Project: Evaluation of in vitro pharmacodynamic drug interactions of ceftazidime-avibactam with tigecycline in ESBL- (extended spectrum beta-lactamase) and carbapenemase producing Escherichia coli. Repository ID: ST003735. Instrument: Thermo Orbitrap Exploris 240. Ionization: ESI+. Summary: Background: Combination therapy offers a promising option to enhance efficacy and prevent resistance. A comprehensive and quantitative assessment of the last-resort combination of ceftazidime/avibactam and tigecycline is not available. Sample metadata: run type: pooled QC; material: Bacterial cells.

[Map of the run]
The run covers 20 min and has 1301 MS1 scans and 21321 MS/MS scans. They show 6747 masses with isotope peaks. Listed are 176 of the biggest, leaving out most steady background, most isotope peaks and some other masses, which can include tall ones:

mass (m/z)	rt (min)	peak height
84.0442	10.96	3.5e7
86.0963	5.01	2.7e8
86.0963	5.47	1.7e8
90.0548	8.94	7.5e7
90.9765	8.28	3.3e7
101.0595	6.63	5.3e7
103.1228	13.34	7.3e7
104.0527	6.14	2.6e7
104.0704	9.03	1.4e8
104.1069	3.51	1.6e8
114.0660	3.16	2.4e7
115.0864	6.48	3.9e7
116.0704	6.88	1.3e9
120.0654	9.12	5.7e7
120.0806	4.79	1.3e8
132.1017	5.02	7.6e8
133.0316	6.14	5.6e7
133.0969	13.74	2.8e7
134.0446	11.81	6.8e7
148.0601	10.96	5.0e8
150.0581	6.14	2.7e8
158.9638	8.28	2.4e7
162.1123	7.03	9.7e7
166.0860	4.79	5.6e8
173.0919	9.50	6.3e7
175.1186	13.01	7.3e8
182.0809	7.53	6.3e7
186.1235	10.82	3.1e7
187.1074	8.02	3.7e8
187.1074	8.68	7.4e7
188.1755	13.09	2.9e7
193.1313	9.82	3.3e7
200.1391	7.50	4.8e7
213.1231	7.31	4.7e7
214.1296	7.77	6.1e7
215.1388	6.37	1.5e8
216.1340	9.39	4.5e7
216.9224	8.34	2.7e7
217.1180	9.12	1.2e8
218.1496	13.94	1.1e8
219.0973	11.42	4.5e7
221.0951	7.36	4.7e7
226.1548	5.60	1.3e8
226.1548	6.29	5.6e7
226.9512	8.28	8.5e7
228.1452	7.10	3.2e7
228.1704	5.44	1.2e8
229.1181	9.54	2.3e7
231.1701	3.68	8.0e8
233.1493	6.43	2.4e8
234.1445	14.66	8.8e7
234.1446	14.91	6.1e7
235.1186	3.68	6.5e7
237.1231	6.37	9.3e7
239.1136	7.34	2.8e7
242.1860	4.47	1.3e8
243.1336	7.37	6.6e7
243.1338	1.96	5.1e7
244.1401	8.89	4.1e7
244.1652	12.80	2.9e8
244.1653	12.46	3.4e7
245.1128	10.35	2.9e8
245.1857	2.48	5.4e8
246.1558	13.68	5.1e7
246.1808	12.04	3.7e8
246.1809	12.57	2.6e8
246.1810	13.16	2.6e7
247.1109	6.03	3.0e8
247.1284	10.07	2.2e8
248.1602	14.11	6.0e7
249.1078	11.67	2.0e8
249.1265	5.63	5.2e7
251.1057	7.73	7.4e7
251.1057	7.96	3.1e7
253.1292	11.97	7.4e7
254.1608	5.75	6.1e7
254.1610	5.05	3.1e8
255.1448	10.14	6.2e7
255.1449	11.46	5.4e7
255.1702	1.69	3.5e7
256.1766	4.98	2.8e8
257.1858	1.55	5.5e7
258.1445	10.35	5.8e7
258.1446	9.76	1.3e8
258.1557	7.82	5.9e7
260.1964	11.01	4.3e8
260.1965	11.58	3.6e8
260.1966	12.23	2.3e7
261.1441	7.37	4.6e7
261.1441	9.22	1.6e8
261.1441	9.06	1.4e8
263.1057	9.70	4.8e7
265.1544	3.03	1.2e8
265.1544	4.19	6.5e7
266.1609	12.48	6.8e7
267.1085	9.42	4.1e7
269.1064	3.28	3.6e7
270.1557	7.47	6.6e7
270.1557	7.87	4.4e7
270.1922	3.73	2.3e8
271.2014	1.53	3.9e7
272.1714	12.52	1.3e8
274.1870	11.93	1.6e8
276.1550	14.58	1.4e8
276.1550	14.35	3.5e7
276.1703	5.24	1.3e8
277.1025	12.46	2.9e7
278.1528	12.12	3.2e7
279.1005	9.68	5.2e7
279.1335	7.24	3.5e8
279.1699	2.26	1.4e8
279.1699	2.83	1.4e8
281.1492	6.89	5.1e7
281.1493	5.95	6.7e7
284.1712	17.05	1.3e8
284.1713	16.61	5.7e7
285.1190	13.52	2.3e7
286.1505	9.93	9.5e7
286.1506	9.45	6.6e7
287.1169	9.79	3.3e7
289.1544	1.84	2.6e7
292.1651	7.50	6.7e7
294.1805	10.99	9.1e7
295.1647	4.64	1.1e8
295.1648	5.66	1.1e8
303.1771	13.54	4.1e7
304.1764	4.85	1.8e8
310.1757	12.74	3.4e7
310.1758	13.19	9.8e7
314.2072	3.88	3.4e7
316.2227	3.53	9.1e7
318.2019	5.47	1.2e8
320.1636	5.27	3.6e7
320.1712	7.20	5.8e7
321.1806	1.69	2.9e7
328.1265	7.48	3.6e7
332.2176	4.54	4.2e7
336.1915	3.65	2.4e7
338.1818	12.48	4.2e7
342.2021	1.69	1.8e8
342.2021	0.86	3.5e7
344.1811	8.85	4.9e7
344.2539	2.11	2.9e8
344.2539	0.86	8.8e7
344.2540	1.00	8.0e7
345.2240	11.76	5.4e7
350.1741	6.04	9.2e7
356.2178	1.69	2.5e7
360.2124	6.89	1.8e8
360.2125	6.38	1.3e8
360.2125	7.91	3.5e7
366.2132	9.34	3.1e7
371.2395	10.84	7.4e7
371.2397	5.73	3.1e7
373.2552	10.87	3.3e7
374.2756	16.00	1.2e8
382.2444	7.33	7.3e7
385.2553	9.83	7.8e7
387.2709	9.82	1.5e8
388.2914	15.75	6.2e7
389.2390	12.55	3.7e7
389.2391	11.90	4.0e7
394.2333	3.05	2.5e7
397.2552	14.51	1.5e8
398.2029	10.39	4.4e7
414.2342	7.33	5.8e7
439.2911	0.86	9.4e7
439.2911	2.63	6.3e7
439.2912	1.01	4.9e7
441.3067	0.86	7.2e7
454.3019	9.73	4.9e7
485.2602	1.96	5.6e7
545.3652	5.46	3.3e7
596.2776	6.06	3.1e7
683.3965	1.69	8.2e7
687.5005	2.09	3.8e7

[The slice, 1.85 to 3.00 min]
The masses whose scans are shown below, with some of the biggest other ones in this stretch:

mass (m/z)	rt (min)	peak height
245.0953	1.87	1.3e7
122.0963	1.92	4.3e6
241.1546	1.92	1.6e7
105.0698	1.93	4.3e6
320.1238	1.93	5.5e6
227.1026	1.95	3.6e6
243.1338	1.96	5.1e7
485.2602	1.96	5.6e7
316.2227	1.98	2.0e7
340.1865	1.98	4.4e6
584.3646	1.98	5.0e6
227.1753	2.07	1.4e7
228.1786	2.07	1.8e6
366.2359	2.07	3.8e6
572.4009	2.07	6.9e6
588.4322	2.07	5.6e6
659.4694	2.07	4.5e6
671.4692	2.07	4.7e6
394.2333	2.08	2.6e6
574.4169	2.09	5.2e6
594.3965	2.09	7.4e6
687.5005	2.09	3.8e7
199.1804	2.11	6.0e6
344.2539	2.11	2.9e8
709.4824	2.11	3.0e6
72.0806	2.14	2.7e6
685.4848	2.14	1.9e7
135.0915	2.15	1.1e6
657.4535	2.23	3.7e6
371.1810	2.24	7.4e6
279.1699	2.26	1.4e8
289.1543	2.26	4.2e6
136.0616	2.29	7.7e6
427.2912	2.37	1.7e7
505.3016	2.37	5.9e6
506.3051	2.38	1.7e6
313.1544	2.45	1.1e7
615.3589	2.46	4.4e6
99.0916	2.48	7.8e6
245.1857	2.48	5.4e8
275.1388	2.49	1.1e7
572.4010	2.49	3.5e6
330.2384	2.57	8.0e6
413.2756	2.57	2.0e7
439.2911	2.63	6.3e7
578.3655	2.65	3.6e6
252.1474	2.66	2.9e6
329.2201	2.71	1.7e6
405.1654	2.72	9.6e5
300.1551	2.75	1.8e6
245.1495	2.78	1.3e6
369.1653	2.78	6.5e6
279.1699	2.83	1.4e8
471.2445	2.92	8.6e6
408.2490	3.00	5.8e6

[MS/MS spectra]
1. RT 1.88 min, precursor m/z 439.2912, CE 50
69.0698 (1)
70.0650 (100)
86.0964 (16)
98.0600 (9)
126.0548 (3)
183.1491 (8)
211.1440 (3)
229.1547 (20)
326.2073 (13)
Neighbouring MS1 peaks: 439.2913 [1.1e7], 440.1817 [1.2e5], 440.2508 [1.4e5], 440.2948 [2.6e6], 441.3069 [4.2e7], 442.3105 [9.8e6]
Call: Likely formula C22H38N4O5 ([M+H]+, ion C22H39N4O5+). Estimated probability 1.00. Class: Polypeptides.
Candidates for C22H38N4O5 [M+H]+, with the chance of each:
- CC(C)CC(N)C(=O)N1CCCC1C(=O)N1CCCC1C(=O)NC(CC(C)C)C(=O)O, p=0.04
- CCC(C)C(NC(=O)C1CCCN1C(=O)C1CCCN1C(=O)C(N)CC(C)C)C(=O)O (in silico), p=0.04
- CCC(C)C(N)C(=O)N1CCCC1C(=O)N1CCCC1C(=O)NC(C(=O)O)C(C)CC (in silico), p=0.03
- CCC(C)C(N)C(=O)N1CCCC1C(=O)N1CCCC1C(=O)NC(CC(C)C)C(=O)O (in silico), p=0.03
- not listed, p=0.86
Annotated peaks:
- m/z 70.0650 C4H8N+
- m/z 86.0964 C5H12N+
- m/z 98.0600 C5H8NO+
- m/z 183.1491 C10H19N2O+
- m/z 229.1547 C11H21N2O3+
- m/z 326.2073 C16H28N3O4+

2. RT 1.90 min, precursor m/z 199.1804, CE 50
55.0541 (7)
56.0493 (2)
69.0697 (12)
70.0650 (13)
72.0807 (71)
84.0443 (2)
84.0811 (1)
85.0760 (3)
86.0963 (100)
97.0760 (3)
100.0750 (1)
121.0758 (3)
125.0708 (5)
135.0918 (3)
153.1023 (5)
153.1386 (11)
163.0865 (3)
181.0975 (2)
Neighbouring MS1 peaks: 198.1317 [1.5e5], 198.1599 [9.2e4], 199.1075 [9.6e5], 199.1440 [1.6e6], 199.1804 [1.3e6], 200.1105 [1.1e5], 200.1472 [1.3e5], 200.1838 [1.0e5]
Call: Ion formula C11H23N2O+; adduct and structure open. Estimated probability 0.94.
Annotated peaks:
- m/z 55.0541 C4H7+
- m/z 69.0697 C5H9+
- m/z 70.0650 C4H8N+
- m/z 72.0807 C4H10N+
- m/z 86.0963 C5H12N+
- m/z 153.1386 C9H17N2+ (loss of C2H6O)

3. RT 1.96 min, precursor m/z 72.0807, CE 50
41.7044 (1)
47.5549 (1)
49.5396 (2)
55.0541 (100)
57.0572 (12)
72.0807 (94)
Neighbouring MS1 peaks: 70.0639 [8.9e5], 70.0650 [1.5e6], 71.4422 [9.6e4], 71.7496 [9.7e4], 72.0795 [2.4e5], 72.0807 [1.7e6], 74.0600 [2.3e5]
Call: Ion formula C4H10N+; adduct and structure open. Possibly formed in the source. Estimated probability 1.00.
Annotated peaks:
- m/z 55.0541 C4H7+ (loss of NH3)
- m/z 72.0807 C4H10N+ precursor

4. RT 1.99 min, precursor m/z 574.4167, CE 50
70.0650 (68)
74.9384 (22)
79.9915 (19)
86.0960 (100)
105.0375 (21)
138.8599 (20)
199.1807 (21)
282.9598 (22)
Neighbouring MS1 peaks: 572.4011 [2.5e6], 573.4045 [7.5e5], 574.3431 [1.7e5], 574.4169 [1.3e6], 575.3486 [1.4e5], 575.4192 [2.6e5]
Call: Fragments with one fitting formula: 86.0960 C5H12N+, 70.0650 C4H8N+. Possible markers: 86.0960 (leucine or isoleucine immonium), 70.0650 (proline immonium). No formula scored well. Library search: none.

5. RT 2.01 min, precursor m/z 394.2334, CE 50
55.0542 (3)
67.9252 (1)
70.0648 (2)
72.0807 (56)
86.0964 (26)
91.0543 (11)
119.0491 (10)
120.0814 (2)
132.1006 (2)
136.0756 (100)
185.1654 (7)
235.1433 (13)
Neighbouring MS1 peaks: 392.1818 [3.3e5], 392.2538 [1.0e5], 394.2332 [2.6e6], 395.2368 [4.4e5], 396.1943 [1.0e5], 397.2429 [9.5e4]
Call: [M+H]+ of C20H31N3O5; a weak lead is Tyr-Val-Leu, CC(C)CC(NC(=O)C(NC(=O)C(N)Cc1ccc(O)cc1)C(C)C)C(=O)O or something close to it. Estimated probability 0.52.
Candidates for C20H31N3O5 [M+H]+, with the chance of each:
- Tyr-Val-Leu, CC(C)CC(NC(=O)C(NC(=O)C(N)Cc1ccc(O)cc1)C(C)C)C(=O)O, p=0.25
- Tyr-Val-Ile, CCC(C)C(NC(=O)C(NC(=O)C(N)Cc1ccc(O)cc1)C(C)C)C(=O)O, p=0.07
- not listed, p=0.68
Annotated peaks:
- m/z 72.0807 C4H10N+
- m/z 86.0964 C5H12N+
- m/z 91.0543 C7H7+
- m/z 119.0491 C8H7O+
- m/z 136.0756 C8H10NO+
- m/z 185.1654 C10H21N2O+
- m/z 235.1433 C13H19N2O2+

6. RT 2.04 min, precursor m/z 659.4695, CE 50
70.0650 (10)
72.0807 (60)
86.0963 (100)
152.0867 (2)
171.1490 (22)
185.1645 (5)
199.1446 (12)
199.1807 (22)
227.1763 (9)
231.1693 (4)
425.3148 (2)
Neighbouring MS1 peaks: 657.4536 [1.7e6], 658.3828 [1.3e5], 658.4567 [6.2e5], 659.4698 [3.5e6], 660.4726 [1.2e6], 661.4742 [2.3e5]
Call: Tentative composition C32H63N6O8+. Estimated probability 0.84.
Candidates for C16H31N3O4 [2M+H]+, with the chance of each:
- Val-Leu-Val, CC(C)CC(NC(=O)C(N)C(C)C)C(=O)NC(C(=O)O)C(C)C, p=0.18
- Val-Val-Ile, CCC(C)C(NC(=O)C(NC(=O)C(N)C(C)C)C(C)C)C(=O)O, p=0.08
- Val-Ile-Val, CCC(C)C(NC(=O)C(N)C(C)C)C(=O)NC(C(=O)O)C(C)C, p=0.05
- Val-Val-Leu, CC(C)CC(NC(=O)C(NC(=O)C(N)C(C)C)C(C)C)C(=O)O, p=0.04
- not listed, p=0.65
Annotated peaks:
- m/z 70.0650 C4H8N+
- m/z 72.0807 C4H10N+
- m/z 86.0963 C5H12N+
- m/z 171.1490 C9H19N2O+
- m/z 185.1645 C10H21N2O+
- m/z 199.1446 C10H19N2O2+
- m/z 199.1807 C11H23N2O+
- m/z 231.1693 C11H23N2O3+

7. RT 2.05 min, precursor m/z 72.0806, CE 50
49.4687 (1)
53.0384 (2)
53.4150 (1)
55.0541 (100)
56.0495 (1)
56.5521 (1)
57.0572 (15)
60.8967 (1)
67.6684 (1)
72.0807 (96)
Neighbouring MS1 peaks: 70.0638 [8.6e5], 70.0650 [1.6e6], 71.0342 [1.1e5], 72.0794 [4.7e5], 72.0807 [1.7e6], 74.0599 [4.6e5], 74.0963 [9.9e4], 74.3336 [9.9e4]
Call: Ion formula C4H10N+; adduct and structure open. Possibly formed in the source. Estimated probability 1.00.
Annotated peaks:
- m/z 55.0541 C4H7+ (loss of NH3)
- m/z 72.0807 C4H10N+ precursor

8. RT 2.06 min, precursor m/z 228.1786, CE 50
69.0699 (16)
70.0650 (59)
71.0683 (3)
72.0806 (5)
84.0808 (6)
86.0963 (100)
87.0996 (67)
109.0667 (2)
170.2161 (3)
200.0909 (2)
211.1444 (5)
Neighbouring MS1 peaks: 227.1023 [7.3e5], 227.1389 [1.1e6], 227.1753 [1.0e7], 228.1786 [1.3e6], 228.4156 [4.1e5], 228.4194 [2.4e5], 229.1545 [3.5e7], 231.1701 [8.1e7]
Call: Ion formula C12H23N2O2+; adduct and structure open. What was isolated is the M+1 isotope of that ion. Estimated probability 0.97.

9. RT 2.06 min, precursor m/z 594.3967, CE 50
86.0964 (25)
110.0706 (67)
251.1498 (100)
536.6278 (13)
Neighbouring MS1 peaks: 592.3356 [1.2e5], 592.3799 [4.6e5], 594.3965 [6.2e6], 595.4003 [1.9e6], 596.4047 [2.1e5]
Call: Likely formula C29H51N7O6 ([M+H]+, ion C29H52N7O6+). Estimated probability 0.72.
Annotated peaks:
- m/z 86.0964 C5H12N+
- m/z 110.0706 C5H8N3+
- m/z 251.1498 C12H19N4O2+

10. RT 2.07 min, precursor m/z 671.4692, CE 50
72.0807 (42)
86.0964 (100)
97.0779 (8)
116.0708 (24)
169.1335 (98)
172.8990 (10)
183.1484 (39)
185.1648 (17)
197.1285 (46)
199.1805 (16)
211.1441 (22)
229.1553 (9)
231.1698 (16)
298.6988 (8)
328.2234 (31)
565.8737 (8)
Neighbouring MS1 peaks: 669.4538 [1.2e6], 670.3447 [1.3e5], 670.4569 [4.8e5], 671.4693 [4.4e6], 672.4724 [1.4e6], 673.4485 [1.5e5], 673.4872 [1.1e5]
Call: Fragments with one fitting formula: 169.1335 C9H17N2O+, 116.0708 C5H10NO2+, 86.0964 C5H12N+, 72.0807 C4H10N+. Possible markers: 86.0964 (leucine or isoleucine immonium). Formula candidates: C33H63N6O8+ 0.40. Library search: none.

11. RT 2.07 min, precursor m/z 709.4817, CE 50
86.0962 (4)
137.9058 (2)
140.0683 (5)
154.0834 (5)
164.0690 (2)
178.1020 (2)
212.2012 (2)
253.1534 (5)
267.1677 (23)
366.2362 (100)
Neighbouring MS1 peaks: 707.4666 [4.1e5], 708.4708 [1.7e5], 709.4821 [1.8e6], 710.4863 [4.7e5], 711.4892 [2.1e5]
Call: Tentative composition C34H66N6NaO8+. Estimated probability 0.84.
Annotated peaks:
- m/z 140.0683 C5H11NNaO2+
- m/z 154.0834 C6H13NNaO2+
- m/z 267.1677 C12H24N2NaO3+
- m/z 366.2362 C17H33N3NaO4+

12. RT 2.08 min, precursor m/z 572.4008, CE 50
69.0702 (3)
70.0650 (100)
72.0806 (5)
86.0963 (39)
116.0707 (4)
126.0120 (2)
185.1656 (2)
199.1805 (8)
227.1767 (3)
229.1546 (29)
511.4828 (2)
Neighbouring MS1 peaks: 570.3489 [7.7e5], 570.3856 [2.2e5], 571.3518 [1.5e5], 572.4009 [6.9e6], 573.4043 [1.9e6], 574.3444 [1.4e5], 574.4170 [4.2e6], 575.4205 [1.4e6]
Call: Tentative composition C28H54N5O7+. This scan alone may not settle the call. Estimated probability 0.70.
Annotated peaks:
- m/z 70.0650 C4H8N+
- m/z 72.0806 C4H10N+
- m/z 86.0963 C5H12N+
- m/z 116.0707 C5H10NO2+
- m/z 199.1805 C11H23N2O+
- m/z 229.1546 C11H21N2O3+

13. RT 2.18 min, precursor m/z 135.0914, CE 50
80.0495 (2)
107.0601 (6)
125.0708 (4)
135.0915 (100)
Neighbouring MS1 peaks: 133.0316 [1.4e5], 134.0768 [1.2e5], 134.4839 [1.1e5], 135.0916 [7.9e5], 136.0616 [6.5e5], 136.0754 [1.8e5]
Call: Ion formula C8H11N2+; adduct and structure open. Estimated probability 1.00.
Annotated peaks:
- m/z 80.0495 C5H6N+ (loss of C3H5N)
- m/z 107.0601 C6H7N2+ (loss of C2H4)
- m/z 135.0915 C8H11N2+ precursor

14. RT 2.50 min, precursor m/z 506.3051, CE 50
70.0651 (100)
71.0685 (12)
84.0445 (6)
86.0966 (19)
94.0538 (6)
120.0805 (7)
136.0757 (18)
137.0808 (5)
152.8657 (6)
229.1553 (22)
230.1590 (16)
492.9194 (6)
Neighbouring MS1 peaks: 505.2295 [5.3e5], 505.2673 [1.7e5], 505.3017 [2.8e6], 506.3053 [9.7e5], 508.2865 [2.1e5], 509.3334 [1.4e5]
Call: [M+H]+ of C26H40N4O6; a weak lead is CCC(C)C(NC(=O)C1CCCN1C(=O)C(NC(=O)C(N)Cc1ccc(O)cc1)C(C)CC)C(=O)O or something close to it. What was isolated is the M+1 isotope of that ion. Estimated probability 0.52.

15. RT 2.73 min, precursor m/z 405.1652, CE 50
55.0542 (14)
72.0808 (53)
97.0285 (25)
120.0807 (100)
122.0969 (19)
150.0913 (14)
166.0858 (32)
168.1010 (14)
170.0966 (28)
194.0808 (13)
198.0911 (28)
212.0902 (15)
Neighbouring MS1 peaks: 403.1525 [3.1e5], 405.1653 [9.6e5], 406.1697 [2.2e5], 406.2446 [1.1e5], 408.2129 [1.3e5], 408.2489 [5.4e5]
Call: Tentative composition C20H25N2O7+. Estimated probability 0.54.
Annotated peaks:
- m/z 55.0542 C4H7+
- m/z 72.0808 C4H10N+
- m/z 97.0285 C5H5O2+
- m/z 120.0807 C8H10N+
- m/z 122.0969 C8H12N+
- m/z 150.0913 C9H12NO+
- m/z 166.0858 C9H12NO2+
- m/z 168.1010 C9H14NO2+
- m/z 170.0966 C12H12N+
- m/z 194.0808 C10H12NO3+
- m/z 198.0911 C13H12NO+

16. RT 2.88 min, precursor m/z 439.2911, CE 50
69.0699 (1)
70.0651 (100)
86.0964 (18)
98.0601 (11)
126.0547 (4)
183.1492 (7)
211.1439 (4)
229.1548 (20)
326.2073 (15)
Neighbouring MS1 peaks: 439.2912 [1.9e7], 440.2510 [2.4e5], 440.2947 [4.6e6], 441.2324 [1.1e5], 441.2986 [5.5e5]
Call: Likely formula C22H38N4O5 ([M+H]+, ion C22H39N4O5+). Estimated probability 1.00.
Candidates for C22H38N4O5 [M+H]+, with the chance of each:
- CC(C)CC(N)C(=O)N1CCCC1C(=O)N1CCCC1C(=O)NC(CC(C)C)C(=O)O, p=0.04
- CCC(C)C(NC(=O)C1CCCN1C(=O)C1CCCN1C(=O)C(N)CC(C)C)C(=O)O (in silico), p=0.04
- CCC(C)C(N)C(=O)N1CCCC1C(=O)N1CCCC1C(=O)NC(C(=O)O)C(C)CC (in silico), p=0.03
- CCC(C)C(N)C(=O)N1CCCC1C(=O)N1CCCC1C(=O)NC(CC(C)C)C(=O)O (in silico), p=0.03
- not listed, p=0.86
Annotated peaks:
- m/z 70.0651 C4H8N+
- m/z 86.0964 C5H12N+
- m/z 98.0601 C5H8NO+
- m/z 183.1492 C10H19N2O+
- m/z 229.1548 C11H21N2O3+
- m/z 326.2073 C16H28N3O4+

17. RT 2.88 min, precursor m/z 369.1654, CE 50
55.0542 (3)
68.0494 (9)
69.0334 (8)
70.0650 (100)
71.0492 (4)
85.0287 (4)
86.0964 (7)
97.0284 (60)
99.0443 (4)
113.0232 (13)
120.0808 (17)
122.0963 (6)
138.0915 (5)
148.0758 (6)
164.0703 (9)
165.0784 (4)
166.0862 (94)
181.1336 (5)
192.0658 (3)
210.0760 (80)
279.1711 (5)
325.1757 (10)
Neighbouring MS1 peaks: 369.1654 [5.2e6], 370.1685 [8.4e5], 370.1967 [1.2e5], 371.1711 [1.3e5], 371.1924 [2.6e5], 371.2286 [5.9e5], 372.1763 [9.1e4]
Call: Likely formula C17H24N2O7 ([M+H]+, ion C17H25N2O7+). Estimated probability 0.94.
Annotated peaks:
- m/z 68.0494 C4H6N+
- m/z 69.0334 C4H5O+
- m/z 70.0650 C4H8N+
- m/z 71.0492 C4H7O+
- m/z 86.0964 C5H12N+
- m/z 97.0284 C5H5O2+
- m/z 113.0232 C5H5O3+
- m/z 120.0808 C8H10N+
- m/z 122.0963 C8H12N+
- m/z 138.0915 C8H12NO+
- m/z 148.0758 C9H10NO+
- m/z 164.0703 C9H10NO2+
- m/z 166.0862 C9H12NO2+
- m/z 181.1336 C10H17N2O+
- m/z 210.0760 C10H12NO4+
- m/z 325.1757 C16H25N2O5+ (loss of CO2)

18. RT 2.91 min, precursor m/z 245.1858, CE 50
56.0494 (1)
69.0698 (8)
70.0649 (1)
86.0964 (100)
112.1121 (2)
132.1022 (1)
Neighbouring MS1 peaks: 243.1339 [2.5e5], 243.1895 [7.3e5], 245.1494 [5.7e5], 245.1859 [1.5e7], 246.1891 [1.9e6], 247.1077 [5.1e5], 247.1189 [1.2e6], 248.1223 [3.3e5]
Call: Likely formula C12H24N2O3 ([M+H]+, ion C12H25N2O3+). Estimated probability 1.00. Class: Carboxylic acids and derivatives.
Candidates for C12H24N2O3 [M+H]+, with the chance of each:
- Isoleucylisoleucine, CCC(C)C(N)C(=O)NC(C(=O)O)C(C)CC, p=0.06
- Leucylleucine, CC(C)CC(N)C(=O)NC(CC(C)C)C(=O)O, p=0.05
- H-Leu-Ile-OH, CCC(C)C(NC(=O)C(N)CC(C)C)C(=O)O, p=0.05
- H-Ile-Leu-OH, CCC(C)C(N)C(=O)NC(CC(C)C)C(=O)O, p=0.04
- not listed, p=0.80
Annotated peaks:
- m/z 69.0698 C5H9+
- m/z 86.0964 C5H12N+

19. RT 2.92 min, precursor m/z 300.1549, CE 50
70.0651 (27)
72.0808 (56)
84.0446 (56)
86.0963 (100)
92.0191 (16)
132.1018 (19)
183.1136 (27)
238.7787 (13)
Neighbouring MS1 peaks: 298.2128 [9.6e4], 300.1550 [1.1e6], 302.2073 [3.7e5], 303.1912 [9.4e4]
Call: Likely formula C13H21N3O5 ([M+H]+, ion C13H22N3O5+). Estimated probability 0.73.
Candidates for C13H21N3O5 [M+H]+, with the chance of each:
- CC(NC(=O)C(NC(=O)C1CCC(=O)N1)C(C)C)C(=O)O (in silico), p=0.16
- CC(NC(=O)C1CCC(=O)N1)C(=O)NC(C(=O)O)C(C)C (in silico), p=0.03
- not listed, p=0.81
Annotated peaks:
- m/z 70.0651 C4H8N+
- m/z 72.0808 C4H10N+
- m/z 84.0446 C4H6NO+
- m/z 86.0963 C5H12N+
- m/z 132.1018 C6H14NO2+
- m/z 183.1136 C9H15N2O2+

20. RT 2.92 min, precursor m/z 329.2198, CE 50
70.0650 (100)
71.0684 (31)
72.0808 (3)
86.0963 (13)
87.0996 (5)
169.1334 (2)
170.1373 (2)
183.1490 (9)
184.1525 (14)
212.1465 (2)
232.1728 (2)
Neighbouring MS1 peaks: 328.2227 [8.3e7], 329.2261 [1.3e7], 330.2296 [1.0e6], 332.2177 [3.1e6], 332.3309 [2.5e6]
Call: Fragments with one fitting formula: 86.0963 C5H12N+, 70.0650 C4H8N+. Possible markers: 70.0650 (proline immonium). No formula scored well. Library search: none. The spectrum may be mixed.

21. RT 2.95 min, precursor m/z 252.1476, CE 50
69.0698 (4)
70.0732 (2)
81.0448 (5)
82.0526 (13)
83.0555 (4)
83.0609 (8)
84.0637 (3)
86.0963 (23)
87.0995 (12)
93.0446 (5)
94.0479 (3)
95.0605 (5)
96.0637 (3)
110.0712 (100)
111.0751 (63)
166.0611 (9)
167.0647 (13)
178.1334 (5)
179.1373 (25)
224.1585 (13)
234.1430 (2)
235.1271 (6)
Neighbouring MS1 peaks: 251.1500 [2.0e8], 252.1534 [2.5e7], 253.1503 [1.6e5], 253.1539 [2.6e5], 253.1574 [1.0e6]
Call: Fragments with one fitting formula: 110.0712 C5H8N3+, 93.0446 C5H5N2+, 86.0963 C5H12N+. Possible markers: 110.0712 (histidine immonium), 86.0963 (leucine or isoleucine immonium). No formula scored well. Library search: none. The spectrum may be mixed.

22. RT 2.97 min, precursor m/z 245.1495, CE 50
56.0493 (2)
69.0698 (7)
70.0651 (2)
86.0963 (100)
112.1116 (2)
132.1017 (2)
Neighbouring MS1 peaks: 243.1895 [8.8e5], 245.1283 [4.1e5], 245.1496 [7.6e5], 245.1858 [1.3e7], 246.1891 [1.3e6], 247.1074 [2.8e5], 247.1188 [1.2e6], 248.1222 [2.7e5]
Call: Likely formula C11H20N2O4 ([M+H]+, ion C11H21N2O4+). Estimated probability 0.89. The spectrum may be mixed.
Annotated peaks:
- m/z 69.0698 C5H9+
- m/z 86.0963 C5H12N+

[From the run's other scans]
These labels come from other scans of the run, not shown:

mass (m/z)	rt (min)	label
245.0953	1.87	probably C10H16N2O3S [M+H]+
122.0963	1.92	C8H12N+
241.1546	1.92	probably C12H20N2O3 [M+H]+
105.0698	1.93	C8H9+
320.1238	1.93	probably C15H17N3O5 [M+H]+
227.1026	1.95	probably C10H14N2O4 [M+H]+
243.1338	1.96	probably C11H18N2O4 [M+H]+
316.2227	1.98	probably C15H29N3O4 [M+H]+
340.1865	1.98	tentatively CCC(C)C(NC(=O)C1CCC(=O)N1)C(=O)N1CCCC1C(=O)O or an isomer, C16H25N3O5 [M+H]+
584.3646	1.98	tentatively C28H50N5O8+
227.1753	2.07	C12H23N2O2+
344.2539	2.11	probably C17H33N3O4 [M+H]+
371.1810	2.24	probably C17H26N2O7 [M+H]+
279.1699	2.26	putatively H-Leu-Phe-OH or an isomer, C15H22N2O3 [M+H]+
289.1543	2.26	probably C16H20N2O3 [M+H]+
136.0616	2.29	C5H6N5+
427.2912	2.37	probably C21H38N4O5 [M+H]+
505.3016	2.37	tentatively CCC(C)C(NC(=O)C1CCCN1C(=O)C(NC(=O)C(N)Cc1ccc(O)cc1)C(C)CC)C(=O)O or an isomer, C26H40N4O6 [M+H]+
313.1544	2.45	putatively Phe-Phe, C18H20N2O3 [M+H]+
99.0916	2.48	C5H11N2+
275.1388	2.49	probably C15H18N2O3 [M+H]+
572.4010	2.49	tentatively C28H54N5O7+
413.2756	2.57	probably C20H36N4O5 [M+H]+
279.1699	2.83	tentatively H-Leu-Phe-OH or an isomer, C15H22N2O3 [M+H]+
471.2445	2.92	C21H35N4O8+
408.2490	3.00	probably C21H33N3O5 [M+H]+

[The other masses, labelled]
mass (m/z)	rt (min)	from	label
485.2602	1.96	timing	probably [2M+H]+ of the molecule that gives 243.1338 (C11H18N2O4)
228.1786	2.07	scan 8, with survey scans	probably an isotope peak of 227.1753
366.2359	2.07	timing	probably [M+Na]+ of the molecule that gives 344.2539 (C17H33N3O4)
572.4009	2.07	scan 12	tentatively C28H54N5O7+
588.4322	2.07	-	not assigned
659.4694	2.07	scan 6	tentatively C32H63N6O8+
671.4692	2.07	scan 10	not assigned
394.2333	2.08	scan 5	tentatively Tyr-Val-Leu or an isomer, C20H31N3O5 [M+H]+
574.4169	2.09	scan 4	not assigned
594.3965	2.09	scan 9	probably C29H51N7O6 [M+H]+
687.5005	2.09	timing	probably [2M+H]+ of the molecule that gives 344.2539 (C17H33N3O4)
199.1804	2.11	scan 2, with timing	C11H23N2O+, probably an in-source fragment of the molecule that gives 659.4694 (tentatively C32H63N6O8+)
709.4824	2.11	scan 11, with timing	probably [2M+Na]+ of the molecule that gives 344.2539 (C17H33N3O4)
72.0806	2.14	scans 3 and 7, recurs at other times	C4H10N+ (perhaps background, or a peak's tail)
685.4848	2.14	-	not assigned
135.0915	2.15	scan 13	C8H11N2+
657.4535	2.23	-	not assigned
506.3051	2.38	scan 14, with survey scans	probably an isotope peak of 505.3016
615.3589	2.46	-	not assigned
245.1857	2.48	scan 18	probably C12H24N2O3 [M+H]+
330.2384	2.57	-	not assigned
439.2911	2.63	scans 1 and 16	probably C22H38N4O5 [M+H]+
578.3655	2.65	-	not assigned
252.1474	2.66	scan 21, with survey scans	probably an isotope peak of 251.1500
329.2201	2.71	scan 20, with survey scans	probably an isotope peak of 328.2227
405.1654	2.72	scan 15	tentatively C20H25N2O7+
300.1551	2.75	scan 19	probably C13H21N3O5 [M+H]+
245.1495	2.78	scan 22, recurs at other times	probably C11H20N2O4 [M+H]+ (the spectrum may be mixed) (perhaps background, or a peak's tail)
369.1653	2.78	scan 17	probably C17H24N2O7 [M+H]+

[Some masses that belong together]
- At 1.96 min, 2 masses probably come from one molecule, C11H18N2O4: 243.1338 [M+H]+ and 485.2602 [2M+H]+.
- At 2.11 min, 4 masses probably come from one molecule, C17H33N3O4: 344.2539 [M+H]+, 366.2359 [M+Na]+, 687.5005 [2M+H]+ and 709.4824 [2M+Na]+.